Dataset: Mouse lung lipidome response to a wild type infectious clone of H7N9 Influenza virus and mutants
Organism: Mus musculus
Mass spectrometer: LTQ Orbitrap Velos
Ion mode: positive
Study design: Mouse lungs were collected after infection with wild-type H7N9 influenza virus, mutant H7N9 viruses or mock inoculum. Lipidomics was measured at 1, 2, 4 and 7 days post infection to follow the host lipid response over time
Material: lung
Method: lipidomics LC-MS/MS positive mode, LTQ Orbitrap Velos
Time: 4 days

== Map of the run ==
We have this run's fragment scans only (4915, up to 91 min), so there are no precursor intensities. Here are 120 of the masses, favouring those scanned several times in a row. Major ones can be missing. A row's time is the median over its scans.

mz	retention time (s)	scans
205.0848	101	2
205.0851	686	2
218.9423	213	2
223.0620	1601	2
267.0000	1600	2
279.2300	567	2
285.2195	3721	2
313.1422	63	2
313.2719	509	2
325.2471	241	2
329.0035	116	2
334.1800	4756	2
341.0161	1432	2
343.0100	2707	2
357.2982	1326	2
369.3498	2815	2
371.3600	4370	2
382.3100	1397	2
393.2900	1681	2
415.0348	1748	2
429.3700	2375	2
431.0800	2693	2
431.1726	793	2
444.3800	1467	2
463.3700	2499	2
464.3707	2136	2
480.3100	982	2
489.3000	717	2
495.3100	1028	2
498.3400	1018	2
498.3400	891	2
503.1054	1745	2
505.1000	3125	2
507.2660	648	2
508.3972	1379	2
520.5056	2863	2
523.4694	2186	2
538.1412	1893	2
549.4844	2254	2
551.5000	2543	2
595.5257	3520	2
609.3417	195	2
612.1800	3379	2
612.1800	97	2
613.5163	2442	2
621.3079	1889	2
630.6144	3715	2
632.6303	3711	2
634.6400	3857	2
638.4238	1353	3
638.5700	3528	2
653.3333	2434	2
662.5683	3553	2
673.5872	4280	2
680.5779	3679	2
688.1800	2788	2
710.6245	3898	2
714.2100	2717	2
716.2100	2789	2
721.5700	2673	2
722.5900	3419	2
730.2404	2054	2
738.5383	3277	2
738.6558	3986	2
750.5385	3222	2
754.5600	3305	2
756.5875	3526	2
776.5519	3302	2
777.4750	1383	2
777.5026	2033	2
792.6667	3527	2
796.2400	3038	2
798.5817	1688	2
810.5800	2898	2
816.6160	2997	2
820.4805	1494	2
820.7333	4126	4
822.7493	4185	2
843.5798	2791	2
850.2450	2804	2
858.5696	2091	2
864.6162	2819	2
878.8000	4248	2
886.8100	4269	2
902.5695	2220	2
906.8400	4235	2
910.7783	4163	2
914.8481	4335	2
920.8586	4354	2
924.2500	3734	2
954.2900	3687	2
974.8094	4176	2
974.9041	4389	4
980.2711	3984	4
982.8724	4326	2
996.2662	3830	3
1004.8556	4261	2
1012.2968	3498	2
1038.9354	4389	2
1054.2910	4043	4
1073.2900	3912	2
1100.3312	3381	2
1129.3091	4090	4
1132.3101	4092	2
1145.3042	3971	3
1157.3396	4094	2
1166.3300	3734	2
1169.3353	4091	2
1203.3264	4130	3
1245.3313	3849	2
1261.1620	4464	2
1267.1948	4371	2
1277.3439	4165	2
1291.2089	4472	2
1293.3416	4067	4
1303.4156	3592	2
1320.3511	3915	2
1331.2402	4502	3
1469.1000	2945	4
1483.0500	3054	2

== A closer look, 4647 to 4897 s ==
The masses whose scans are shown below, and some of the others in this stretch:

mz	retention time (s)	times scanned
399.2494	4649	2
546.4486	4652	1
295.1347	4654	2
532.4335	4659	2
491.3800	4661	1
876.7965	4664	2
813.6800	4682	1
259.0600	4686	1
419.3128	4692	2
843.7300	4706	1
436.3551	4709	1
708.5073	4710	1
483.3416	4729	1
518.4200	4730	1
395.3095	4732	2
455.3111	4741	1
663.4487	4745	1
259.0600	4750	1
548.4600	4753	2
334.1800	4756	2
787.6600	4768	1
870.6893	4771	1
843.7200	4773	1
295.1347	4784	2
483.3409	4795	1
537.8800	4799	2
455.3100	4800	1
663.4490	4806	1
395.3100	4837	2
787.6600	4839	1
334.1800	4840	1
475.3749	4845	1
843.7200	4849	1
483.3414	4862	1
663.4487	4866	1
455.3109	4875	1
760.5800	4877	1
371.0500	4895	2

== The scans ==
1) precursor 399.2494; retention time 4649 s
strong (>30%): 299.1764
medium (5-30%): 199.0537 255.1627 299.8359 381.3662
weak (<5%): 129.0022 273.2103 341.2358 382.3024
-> [M+H]+ of C18H39O7P, probably Tri(butoxyethyl)phosphate, CCCCOCCOP(=O)(OCCOCCCC)OCCOCCCC. Estimated probability 0.77. Class: Organic phosphoric acids and derivatives. This scan alone may not settle the call.
Peak assignments:
- 299.1764 = C16H28O3P+
Ranked candidates for C18H39O7P [M+H]+:
- Tri(butoxyethyl)phosphate, CCCCOCCOP(=O)(OCCOCCCC)OCCOCCCC: 0.77
- not listed: 0.23

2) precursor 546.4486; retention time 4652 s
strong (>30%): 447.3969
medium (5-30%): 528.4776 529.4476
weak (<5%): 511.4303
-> Formula candidates: C34H60NO4+, score 0.47. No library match.

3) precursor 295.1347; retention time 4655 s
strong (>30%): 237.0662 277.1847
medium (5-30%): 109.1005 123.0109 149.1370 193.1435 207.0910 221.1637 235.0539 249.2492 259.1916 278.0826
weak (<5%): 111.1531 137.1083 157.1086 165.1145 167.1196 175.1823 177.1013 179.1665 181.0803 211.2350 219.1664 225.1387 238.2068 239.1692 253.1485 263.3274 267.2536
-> Reads as siloxane background ion. This scan alone may not settle the call. Estimated probability 0.93.

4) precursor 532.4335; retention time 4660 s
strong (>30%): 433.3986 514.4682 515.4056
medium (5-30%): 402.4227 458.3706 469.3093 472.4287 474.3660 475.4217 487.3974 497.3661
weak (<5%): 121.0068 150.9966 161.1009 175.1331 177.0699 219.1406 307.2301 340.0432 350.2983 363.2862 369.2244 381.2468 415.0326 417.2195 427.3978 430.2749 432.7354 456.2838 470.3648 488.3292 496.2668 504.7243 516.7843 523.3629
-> Tentative composition C33H58NO4+. Estimated probability 0.54.
Peak assignments:
- 515.4056 = C33H55O4+ (loss of NH3)

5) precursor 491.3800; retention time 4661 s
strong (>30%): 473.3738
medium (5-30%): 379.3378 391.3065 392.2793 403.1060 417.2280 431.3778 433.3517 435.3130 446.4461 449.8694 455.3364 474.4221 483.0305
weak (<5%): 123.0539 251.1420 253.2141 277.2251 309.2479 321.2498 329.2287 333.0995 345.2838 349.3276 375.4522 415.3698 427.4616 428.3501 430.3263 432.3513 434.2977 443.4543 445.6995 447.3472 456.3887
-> Formula candidates: C29H51N2O4+, score 0.11. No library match.

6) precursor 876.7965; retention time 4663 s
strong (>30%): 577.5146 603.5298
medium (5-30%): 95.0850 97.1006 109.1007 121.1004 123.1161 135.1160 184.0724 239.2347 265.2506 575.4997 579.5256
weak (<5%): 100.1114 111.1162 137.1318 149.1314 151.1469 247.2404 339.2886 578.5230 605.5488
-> [M+NH4]+ of TG 52:2, C55H102O6 (rule-based lipid annotation).
Peak assignments:
- 95.0850 = C7H11+
- 97.1006 = C7H13+
- 109.1007 = C8H13+
- 121.1004 = C9H13+
- 123.1161 = C9H15+
- 135.1160 = C10H15+
- 149.1314 = C11H17+
- 239.2347 = C16H31O+
- 247.2404 = C18H31+
- 265.2506 = C18H33O+
- 575.4997 = C37H67O4+
- 577.5146 = C37H69O4+
- 603.5298 = C39H71O4+

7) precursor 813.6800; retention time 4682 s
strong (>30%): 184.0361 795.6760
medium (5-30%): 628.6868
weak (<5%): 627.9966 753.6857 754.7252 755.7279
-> C47H94N2O6P+; most likely C47H93N2O6P as [M+H]+. No structure assigned. Estimated probability 0.90. Class: Sphingolipids. This scan alone may not settle the call.
Peak assignments:
- 184.0361 = C4H11NO5P+

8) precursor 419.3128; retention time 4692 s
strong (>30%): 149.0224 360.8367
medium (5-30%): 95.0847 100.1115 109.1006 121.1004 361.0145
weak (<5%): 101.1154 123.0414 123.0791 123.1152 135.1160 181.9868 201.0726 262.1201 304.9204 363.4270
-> C26H43O4+; most likely C26H42O4 as [M+H]+. No structure assigned. Estimated probability 0.96. Class: Benzene and substituted derivatives.
Peak assignments:
- 95.0847 = C7H11+
- 109.1006 = C8H13+
- 121.1004 = C9H13+
- 123.0791 = C8H11O+
- 149.0224 = C8H5O3+

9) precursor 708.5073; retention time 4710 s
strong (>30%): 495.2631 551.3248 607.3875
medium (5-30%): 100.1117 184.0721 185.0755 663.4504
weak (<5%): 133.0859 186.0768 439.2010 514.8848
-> Losses from the precursor: C2H7N to 663.4504. Fragments with one fitting formula: 100.1117 C6H14N+. Formula: undetermined. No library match.

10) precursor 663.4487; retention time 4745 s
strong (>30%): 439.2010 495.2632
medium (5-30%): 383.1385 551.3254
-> Neutral formula C42H63O4P ([M+H]+); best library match Tris(2,4-di-tert-butylphenyl)phosphate, SMILES CC(C)(C)c1ccc(OP(=O)(Oc2ccc(C(C)(C)C)cc2C(C)(C)C)Oc2ccc(C(C)(C)C)cc2C(C)(C)C)c(C(C)(C)C)c1. Compound class: Organic acids and derivatives / Organic phosphoric acids and derivatives.
Peak assignments:
- 383.1385 = C22H24O4P+
- 439.2010 = C26H32O4P+
- 495.2632 = C30H40O4P+
- 551.3254 = C34H48O4P+

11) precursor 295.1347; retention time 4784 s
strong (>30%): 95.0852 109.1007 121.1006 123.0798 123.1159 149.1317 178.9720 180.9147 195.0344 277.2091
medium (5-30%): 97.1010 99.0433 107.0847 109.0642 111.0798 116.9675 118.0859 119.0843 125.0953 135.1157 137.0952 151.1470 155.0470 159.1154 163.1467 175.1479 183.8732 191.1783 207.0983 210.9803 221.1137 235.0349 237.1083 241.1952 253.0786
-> Fragments with one fitting formula: 163.1467 C12H19+, 159.1154 C12H15+, 151.1470 C11H19+, 149.1317 C11H17+, 135.1157 C10H15+, 123.1159 C9H15+, 121.1006 C9H13+, 119.0843 C9H11+, 109.1007 C8H13+, 107.0847 C8H11+, 97.1010 C7H13+, 95.0852 C7H11+. Formula: undetermined. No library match.

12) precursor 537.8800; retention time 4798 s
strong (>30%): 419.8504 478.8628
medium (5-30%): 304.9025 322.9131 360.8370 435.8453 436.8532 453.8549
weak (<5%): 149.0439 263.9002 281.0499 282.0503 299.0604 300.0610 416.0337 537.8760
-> Reads as inorganic or metal-containing ion. Estimated probability 0.80.

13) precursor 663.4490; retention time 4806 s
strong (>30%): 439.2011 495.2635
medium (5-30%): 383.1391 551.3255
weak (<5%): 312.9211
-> Putatively Tris(2,4-di-tert-butylphenyl)phosphate (C42H63O4P, [M+H]+): CC(C)(C)c1ccc(OP(=O)(Oc2ccc(C(C)(C)C)cc2C(C)(C)C)Oc2ccc(C(C)(C)C)cc2C(C)(C)C)c(C(C)(C)C)c1. Belongs to Organic phosphoric acids and derivatives.
Peak assignments:
- 383.1391 = C22H24O4P+
- 439.2011 = C26H32O4P+
- 495.2635 = C30H40O4P+
- 551.3255 = C34H48O4P+

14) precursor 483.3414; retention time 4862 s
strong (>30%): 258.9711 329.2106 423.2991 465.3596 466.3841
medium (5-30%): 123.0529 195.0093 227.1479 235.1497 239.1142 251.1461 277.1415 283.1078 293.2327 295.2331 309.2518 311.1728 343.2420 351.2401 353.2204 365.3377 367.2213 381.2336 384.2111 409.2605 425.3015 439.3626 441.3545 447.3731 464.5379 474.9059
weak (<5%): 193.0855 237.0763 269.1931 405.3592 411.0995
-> Tentative composition C29H48NaO4+. This ion alone may not settle the call.

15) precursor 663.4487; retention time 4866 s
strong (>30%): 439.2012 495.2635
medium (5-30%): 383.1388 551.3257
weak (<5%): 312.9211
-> C42H63O4P, seen as [M+H]+. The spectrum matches Tris(2,4-di-tert-butylphenyl)phosphate, CC(C)(C)c1ccc(OP(=O)(Oc2ccc(C(C)(C)C)cc2C(C)(C)C)Oc2ccc(C(C)(C)C)cc2C(C)(C)C)c(C(C)(C)C)c1 (MSI level 2). Compound class: Organic acids and derivatives > Organic phosphoric acids and derivatives.
Peak assignments:
- 383.1388 = C22H24O4P+
- 439.2012 = C26H32O4P+
- 495.2635 = C30H40O4P+
- 551.3257 = C34H48O4P+

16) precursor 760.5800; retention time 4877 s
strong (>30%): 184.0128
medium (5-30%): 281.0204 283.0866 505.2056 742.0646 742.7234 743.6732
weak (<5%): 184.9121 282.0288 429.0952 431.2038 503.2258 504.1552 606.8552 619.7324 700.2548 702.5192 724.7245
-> Composition C42H83NO8P+; not identified further. Estimated probability 0.96. Class: Glycerophospholipids.

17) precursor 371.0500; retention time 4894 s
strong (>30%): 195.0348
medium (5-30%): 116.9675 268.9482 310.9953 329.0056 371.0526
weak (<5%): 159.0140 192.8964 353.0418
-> Formula candidates: C15H16FN2O4S2+, score 0.33. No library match.

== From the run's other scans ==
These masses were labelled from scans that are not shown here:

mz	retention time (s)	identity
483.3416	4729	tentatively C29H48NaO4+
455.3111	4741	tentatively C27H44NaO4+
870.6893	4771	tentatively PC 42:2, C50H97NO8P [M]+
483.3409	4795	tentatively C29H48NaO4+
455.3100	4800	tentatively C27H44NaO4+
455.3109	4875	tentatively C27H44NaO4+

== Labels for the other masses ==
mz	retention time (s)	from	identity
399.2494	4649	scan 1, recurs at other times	likely Tri(butoxyethyl)phosphate, C18H39O7P [M+H]+, usually a lab contaminant (perhaps background, or a peak's tail)
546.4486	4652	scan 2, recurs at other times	unknown (perhaps background, or a peak's tail)
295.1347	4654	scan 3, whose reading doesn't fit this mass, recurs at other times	unknown (perhaps background, or a peak's tail)
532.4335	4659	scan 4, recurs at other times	tentatively C33H58NO4+ (perhaps background, or a peak's tail)
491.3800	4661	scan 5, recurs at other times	unknown (perhaps background, or a peak's tail)
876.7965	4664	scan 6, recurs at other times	TG 52:2, C55H102O6 [M+NH4]+ (perhaps background, or a peak's tail)
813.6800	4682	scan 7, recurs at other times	probably C47H93N2O6P [M+H]+ (perhaps background, or a peak's tail)
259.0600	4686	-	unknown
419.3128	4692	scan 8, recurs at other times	probably C26H42O4 [M+H]+ (perhaps background, or a peak's tail)
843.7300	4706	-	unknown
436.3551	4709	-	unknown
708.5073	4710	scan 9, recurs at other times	unknown (perhaps background, or a peak's tail)
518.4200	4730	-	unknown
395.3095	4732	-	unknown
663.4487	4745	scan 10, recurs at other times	putatively Tris(2,4-di-tert-butylphenyl)phosphate, C42H63O4P [M+H]+, usually a lab contaminant (perhaps background, or a peak's tail)
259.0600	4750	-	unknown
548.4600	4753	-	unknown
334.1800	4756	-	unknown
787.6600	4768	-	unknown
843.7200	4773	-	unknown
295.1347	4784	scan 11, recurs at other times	unknown (perhaps background, or a peak's tail)
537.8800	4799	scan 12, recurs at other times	probably an inorganic or metal-containing ion (perhaps background, or a peak's tail)
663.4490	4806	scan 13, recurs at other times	putatively Tris(2,4-di-tert-butylphenyl)phosphate, C42H63O4P [M+H]+, usually a lab contaminant (perhaps background, or a peak's tail)
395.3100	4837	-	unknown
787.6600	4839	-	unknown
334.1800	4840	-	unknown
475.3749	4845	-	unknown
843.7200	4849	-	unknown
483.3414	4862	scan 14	tentatively C29H48NaO4+
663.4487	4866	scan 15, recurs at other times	putatively Tris(2,4-di-tert-butylphenyl)phosphate, C42H63O4P [M+H]+, usually a lab contaminant (perhaps background, or a peak's tail)
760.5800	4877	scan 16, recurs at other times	C42H83NO8P+ (perhaps background, or a peak's tail)
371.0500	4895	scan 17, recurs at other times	unknown (perhaps background, or a peak's tail)